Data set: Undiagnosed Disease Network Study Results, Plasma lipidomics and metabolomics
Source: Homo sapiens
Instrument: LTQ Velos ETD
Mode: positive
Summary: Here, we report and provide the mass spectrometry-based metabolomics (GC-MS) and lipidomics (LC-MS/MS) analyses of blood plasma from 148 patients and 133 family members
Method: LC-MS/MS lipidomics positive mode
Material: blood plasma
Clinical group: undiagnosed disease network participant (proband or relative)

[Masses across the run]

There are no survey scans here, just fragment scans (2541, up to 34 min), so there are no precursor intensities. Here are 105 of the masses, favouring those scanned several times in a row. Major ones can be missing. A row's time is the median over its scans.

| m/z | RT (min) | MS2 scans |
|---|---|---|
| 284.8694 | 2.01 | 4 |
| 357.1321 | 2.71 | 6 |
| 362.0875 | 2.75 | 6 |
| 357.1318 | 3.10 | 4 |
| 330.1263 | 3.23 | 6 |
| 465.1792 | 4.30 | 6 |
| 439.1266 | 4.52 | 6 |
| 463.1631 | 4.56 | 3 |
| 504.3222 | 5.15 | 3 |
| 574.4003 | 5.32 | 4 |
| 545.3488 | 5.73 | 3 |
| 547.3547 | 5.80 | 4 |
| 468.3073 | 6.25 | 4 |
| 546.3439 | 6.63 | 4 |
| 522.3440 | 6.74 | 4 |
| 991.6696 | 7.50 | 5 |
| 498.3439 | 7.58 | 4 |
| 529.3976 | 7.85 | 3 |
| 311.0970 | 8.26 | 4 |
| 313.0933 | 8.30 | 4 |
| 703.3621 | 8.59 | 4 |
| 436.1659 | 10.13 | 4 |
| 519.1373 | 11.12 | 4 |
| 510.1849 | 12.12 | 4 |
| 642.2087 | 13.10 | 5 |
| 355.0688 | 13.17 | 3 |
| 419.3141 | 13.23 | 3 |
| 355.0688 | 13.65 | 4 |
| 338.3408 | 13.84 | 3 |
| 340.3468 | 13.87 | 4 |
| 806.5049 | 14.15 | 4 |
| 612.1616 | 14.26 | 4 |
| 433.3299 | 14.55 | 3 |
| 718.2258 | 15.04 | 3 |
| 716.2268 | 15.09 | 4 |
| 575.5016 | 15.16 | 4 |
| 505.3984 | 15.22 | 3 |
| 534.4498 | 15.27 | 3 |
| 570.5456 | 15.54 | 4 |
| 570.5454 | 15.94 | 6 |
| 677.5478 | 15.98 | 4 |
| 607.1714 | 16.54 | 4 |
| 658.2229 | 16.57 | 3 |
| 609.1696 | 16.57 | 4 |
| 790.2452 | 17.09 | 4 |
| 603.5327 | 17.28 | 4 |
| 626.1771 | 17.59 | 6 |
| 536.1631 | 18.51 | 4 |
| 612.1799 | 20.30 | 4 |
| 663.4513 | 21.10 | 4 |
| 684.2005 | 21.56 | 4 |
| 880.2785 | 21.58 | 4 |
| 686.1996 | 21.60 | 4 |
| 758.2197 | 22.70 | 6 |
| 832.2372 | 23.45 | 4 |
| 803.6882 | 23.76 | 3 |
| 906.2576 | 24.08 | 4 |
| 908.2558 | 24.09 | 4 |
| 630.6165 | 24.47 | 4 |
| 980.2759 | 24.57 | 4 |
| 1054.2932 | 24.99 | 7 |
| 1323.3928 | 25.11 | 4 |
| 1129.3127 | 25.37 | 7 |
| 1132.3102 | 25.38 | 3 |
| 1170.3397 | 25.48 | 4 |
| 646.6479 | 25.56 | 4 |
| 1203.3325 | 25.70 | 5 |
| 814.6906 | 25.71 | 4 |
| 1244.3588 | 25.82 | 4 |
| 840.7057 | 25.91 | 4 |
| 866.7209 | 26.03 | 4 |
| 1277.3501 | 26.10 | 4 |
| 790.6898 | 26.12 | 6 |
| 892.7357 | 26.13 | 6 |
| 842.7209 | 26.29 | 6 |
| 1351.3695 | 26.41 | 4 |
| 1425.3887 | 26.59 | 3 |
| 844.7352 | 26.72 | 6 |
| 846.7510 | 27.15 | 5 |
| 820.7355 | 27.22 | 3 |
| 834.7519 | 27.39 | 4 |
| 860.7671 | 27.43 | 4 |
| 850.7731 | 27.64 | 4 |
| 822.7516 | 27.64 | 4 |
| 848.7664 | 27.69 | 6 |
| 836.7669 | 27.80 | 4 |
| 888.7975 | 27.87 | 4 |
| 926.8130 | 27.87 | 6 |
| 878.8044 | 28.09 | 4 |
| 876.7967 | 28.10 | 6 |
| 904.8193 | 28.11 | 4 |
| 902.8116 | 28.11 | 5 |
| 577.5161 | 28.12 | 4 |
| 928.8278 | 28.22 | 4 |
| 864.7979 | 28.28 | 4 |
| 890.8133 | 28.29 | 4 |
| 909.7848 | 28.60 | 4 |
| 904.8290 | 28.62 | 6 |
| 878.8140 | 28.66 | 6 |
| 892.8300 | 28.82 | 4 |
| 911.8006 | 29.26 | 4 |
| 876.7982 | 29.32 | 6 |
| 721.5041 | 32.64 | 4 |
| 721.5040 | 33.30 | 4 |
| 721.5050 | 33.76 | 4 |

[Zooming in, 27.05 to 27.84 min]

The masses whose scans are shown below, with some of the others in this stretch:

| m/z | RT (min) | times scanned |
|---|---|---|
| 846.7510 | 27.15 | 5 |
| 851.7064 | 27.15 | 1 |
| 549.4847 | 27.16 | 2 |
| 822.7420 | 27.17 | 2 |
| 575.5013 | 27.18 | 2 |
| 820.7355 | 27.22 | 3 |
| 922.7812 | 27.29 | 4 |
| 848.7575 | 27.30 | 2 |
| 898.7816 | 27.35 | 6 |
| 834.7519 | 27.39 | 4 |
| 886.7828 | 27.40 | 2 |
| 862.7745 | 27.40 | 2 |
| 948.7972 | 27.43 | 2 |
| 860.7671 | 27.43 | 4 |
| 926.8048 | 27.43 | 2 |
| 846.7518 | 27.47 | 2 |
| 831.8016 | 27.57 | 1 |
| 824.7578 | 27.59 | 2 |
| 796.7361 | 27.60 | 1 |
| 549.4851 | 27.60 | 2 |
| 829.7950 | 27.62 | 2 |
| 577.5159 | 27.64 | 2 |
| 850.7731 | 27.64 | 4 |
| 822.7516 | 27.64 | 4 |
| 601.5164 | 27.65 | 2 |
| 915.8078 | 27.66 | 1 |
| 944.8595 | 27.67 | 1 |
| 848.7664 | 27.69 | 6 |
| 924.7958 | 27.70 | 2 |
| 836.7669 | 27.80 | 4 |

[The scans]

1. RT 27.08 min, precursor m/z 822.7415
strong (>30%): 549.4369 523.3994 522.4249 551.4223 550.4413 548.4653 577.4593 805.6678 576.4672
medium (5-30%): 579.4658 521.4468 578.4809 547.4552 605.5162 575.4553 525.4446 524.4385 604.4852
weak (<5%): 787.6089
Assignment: Tentative composition C51H98NO6+. The selected precursor is its M+2 isotope peak.

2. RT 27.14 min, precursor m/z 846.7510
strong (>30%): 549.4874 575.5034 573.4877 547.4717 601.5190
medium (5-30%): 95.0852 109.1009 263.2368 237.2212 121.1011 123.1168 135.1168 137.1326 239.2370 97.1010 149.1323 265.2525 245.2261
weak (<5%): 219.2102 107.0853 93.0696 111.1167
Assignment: [M+NH4]+ of TG 50:3, C53H96O6 (rule-based lipid annotation).
Peak assignments:
m/z 93.0696 C7H9+
m/z 95.0852 C7H11+
m/z 97.1010 C7H13+
m/z 107.0853 C8H11+
m/z 109.1009 C8H13+
m/z 121.1011 C9H13+
m/z 123.1168 C9H15+
m/z 135.1168 C10H15+
m/z 137.1326 C10H17+
m/z 149.1323 C11H17+
m/z 219.2102 C16H27+
m/z 237.2212 C16H29O+
m/z 239.2370 C16H31O+
m/z 245.2261 C18H29+
m/z 263.2368 C18H31O+
m/z 265.2525 C18H33O+
m/z 547.4717 C35H63O4+
m/z 549.4874 C35H65O4+
m/z 573.4877 C37H65O4+
m/z 575.5034 C37H67O4+
m/z 601.5190 C39H69O4+

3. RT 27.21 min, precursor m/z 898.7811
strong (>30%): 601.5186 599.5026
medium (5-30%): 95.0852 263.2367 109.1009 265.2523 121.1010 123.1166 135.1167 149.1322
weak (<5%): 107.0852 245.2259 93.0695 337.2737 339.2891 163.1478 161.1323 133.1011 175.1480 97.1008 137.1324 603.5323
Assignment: Level 3: TG 54:5 | C57H100O6 | [M+NH4]+. Sum composition; the individual chains are not resolved.
Peak assignments:
m/z 93.0695 C7H9+
m/z 95.0852 C7H11+
m/z 107.0852 C8H11+
m/z 109.1009 C8H13+
m/z 121.1010 C9H13+
m/z 123.1166 C9H15+
m/z 135.1167 C10H15+
m/z 149.1322 C11H17+
m/z 245.2259 C18H29+
m/z 263.2367 C18H31O+
m/z 265.2523 C18H33O+
m/z 337.2737 C21H37O3+
m/z 339.2891 C21H39O3+
m/z 599.5026 C39H67O4+
m/z 601.5186 C39H69O4+

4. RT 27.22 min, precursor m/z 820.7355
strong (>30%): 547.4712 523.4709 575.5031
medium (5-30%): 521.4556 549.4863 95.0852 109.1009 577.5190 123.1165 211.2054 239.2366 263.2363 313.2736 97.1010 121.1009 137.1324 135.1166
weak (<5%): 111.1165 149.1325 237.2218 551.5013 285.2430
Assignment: [M+NH4]+ of TG 48:2, C51H94O6 (rule-based lipid annotation). Sum composition; the individual chains are not resolved.
Peak assignments:
m/z 95.0852 C7H11+
m/z 97.1010 C7H13+
m/z 109.1009 C8H13+
m/z 111.1165 C8H15+
m/z 121.1009 C9H13+
m/z 123.1165 C9H15+
m/z 135.1166 C10H15+
m/z 137.1324 C10H17+
m/z 149.1325 C11H17+
m/z 211.2054 C14H27O+
m/z 237.2218 C16H29O+
m/z 239.2366 C16H31O+
m/z 263.2363 C18H31O+
m/z 313.2736 C19H37O3+
m/z 521.4556 C33H61O4+
m/z 523.4709 C33H63O4+
m/z 547.4712 C35H63O4+
m/z 549.4863 C35H65O4+
m/z 575.5031 C37H67O4+
m/z 577.5190 C37H69O4+

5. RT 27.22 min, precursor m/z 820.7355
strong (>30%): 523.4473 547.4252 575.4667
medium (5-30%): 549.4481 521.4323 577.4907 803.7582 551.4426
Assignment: Composition C51H98NO6+; not identified further. This scan alone may not settle the call. Some main peaks are unassigned, so the spectrum may be mixed.

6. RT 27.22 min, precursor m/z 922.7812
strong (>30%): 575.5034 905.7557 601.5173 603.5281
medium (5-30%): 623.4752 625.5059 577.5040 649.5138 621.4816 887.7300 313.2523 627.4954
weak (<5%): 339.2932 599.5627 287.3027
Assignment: Ion C59H104NO6+, likely [M+NH4]+ of C59H100O6; structure open. Class: Glycerolipids.
Peak assignments:
m/z 313.2523 C22H33O+
m/z 575.5034 C37H67O4+
m/z 577.5040 C36H67NO4+•
m/z 601.5173 C39H69O4+
m/z 625.5059 C40H67NO4+•
m/z 627.4954 C40H67O5+
m/z 905.7557 C59H101O6+ loss of NH3

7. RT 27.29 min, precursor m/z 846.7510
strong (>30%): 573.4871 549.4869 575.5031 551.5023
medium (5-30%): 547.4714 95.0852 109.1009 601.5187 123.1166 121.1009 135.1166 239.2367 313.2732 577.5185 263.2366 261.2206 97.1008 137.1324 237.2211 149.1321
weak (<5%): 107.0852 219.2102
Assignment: triacylglycerol; TG 50:3; C53H96O6; [M+NH4]+.
Peak assignments:
m/z 95.0852 C7H11+
m/z 97.1008 C7H13+
m/z 107.0852 C8H11+
m/z 109.1009 C8H13+
m/z 121.1009 C9H13+
m/z 123.1166 C9H15+
m/z 135.1166 C10H15+
m/z 137.1324 C10H17+
m/z 149.1321 C11H17+
m/z 219.2102 C16H27+
m/z 237.2211 C16H29O+
m/z 239.2367 C16H31O+
m/z 261.2206 C18H29O+
m/z 263.2366 C18H31O+
m/z 313.2732 C19H37O3+
m/z 547.4714 C35H63O4+
m/z 549.4869 C35H65O4+
m/z 551.5023 C35H67O4+
m/z 573.4871 C37H65O4+
m/z 575.5031 C37H67O4+
m/z 577.5185 C37H69O4+
m/z 601.5187 C39H69O4+

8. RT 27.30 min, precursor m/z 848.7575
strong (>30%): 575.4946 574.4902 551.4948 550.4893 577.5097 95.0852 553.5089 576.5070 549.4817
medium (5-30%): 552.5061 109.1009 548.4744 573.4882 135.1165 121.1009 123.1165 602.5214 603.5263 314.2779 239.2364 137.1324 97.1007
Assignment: Composition C53H100NO6+; not identified further. The selected precursor is its M+2 isotope peak.

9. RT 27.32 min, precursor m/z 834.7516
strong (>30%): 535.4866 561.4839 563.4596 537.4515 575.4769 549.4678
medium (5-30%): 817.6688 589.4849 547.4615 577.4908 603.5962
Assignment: Tentative composition C52H100NO6+. This scan alone may not settle the call. Some main peaks are unassigned, so the spectrum may be mixed.

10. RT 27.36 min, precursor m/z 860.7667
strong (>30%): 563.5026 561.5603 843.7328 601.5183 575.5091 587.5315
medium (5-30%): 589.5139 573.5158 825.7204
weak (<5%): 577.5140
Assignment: Tentative composition C54H102NO6+. This scan alone may not settle the call.
Peak assignments:
m/z 561.5603 C38H73O2+
m/z 563.5026 C36H67O4+
m/z 601.5183 C39H69O4+

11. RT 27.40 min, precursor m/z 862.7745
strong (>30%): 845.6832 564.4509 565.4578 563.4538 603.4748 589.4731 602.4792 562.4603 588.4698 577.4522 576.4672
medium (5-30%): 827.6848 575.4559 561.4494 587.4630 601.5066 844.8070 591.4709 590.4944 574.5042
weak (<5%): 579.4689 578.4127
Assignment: Tentative composition C54H102NO6+. The selected precursor is its M+2 isotope peak.

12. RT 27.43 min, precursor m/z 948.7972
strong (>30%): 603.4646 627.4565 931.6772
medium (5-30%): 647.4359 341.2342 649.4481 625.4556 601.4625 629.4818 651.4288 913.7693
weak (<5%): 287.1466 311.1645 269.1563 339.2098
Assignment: Tentative composition C61H106NO6+.

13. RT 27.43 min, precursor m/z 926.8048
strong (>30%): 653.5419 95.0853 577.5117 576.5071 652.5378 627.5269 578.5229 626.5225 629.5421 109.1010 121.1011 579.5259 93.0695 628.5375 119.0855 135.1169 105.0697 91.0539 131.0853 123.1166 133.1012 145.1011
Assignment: Composition C59H106NO6+; not identified further. The selected precursor is its M+2 isotope peak.

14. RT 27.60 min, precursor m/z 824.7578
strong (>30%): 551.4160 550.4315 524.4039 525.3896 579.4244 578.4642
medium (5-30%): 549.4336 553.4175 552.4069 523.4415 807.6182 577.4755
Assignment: Tentative composition C51H100NO6+. The selected precursor is its M+2 isotope peak.

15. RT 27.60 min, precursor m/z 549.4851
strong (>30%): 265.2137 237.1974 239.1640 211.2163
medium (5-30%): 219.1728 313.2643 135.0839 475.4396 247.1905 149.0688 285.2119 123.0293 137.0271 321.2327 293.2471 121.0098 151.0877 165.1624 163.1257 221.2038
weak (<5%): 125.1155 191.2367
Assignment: Composition C35H65O4+; not identified further. This scan alone may not settle the call.

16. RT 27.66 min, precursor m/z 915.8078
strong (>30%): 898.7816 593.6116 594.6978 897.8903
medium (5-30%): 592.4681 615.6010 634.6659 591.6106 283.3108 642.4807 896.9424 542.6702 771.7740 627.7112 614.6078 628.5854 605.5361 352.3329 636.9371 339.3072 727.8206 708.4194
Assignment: Composition C57H107N2O6+; not identified further. Another ion of the same compound would help confirm this.
Peak assignments:
m/z 283.3108 C18H39N2+
m/z 592.4681 C36H64O6+•
m/z 605.5361 C38H71NO4+•
m/z 614.6078 C38H80NO4+
m/z 615.6010 C37H79N2O4+
m/z 628.5854 C38H78NO5+
m/z 771.7740 C56H99+
m/z 898.7816 C57H104NO6+ loss of NH3

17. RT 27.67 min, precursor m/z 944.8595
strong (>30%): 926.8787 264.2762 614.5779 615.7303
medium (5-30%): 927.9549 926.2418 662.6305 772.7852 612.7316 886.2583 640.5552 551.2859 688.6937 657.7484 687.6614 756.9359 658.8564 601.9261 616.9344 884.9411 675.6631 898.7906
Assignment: Tentative composition C60H114NO6+.

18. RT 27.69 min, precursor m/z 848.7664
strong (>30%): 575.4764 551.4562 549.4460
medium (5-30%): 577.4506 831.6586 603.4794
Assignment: Tentative composition C53H102NO6+. This scan alone may not settle the call. Some main peaks are unassigned, so the spectrum may be mixed.

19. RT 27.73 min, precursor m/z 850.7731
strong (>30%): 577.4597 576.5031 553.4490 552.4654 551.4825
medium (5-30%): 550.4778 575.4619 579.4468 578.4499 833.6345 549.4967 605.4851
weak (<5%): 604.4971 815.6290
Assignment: Tentative composition C53H102NO6+. The selected precursor is its M+2 isotope peak.

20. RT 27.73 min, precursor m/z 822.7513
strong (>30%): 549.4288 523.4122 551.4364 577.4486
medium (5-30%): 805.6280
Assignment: Tentative composition C51H100NO6+. This scan alone may not settle the call. Some main peaks are unassigned, so the spectrum may be mixed.

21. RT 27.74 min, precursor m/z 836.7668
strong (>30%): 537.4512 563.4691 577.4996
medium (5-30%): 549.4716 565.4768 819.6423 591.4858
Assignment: Tentative composition C52H102NO6+.

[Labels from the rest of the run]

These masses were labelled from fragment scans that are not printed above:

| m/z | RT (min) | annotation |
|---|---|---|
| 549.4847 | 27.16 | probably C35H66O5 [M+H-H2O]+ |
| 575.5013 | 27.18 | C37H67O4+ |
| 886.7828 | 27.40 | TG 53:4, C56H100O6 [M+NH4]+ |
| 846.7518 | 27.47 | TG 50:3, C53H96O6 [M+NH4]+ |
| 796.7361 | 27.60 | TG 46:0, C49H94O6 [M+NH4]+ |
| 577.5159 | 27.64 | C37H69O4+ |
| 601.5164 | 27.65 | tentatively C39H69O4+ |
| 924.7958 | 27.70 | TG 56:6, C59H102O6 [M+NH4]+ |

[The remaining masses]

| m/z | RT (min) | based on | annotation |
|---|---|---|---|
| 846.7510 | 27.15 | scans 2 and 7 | TG 50:3, C53H96O6 [M+NH4]+ |
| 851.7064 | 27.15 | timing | probably [M+Na]+ of the molecule that gives 846.7510 (TG 50:3) |
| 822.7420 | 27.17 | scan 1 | perhaps an isotope peak of C51H98NO6+ |
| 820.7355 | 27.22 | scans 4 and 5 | TG 48:2, C51H94O6 [M+NH4]+ |
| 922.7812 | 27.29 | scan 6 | probably C59H100O6 [M+NH4]+ |
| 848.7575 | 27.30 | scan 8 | perhaps an isotope peak of C53H100NO6+ |
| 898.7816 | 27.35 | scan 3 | TG 54:5, C57H100O6 [M+NH4]+ |
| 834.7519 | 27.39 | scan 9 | tentatively C52H100NO6+ (the spectrum may be mixed) |
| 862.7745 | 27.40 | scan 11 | perhaps an isotope peak of C54H102NO6+ |
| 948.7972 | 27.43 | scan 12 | tentatively C61H106NO6+ |
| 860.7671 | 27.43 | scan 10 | tentatively C54H102NO6+ |
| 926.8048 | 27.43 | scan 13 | perhaps an isotope peak of C59H106NO6+ |
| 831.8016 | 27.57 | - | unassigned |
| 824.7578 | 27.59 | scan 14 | perhaps an isotope peak of C51H100NO6+ |
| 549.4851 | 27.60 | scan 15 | probably C35H65O4+ |
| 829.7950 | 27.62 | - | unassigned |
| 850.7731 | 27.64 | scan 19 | perhaps an isotope peak of C53H102NO6+ |
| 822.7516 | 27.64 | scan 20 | tentatively C51H100NO6+ (the spectrum may be mixed) |
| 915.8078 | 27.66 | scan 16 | probably C57H107N2O6+ |
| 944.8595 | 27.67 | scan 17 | tentatively C60H114NO6+ |
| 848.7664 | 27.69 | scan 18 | tentatively C53H102NO6+ (the spectrum may be mixed) |
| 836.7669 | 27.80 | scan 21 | tentatively C52H102NO6+ |

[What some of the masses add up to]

- At 27.15 min, 2 masses probably come from one molecule, TG 50:3 (C53H96O6): 846.7510 [M+NH4]+ and 851.7064 [M+Na]+.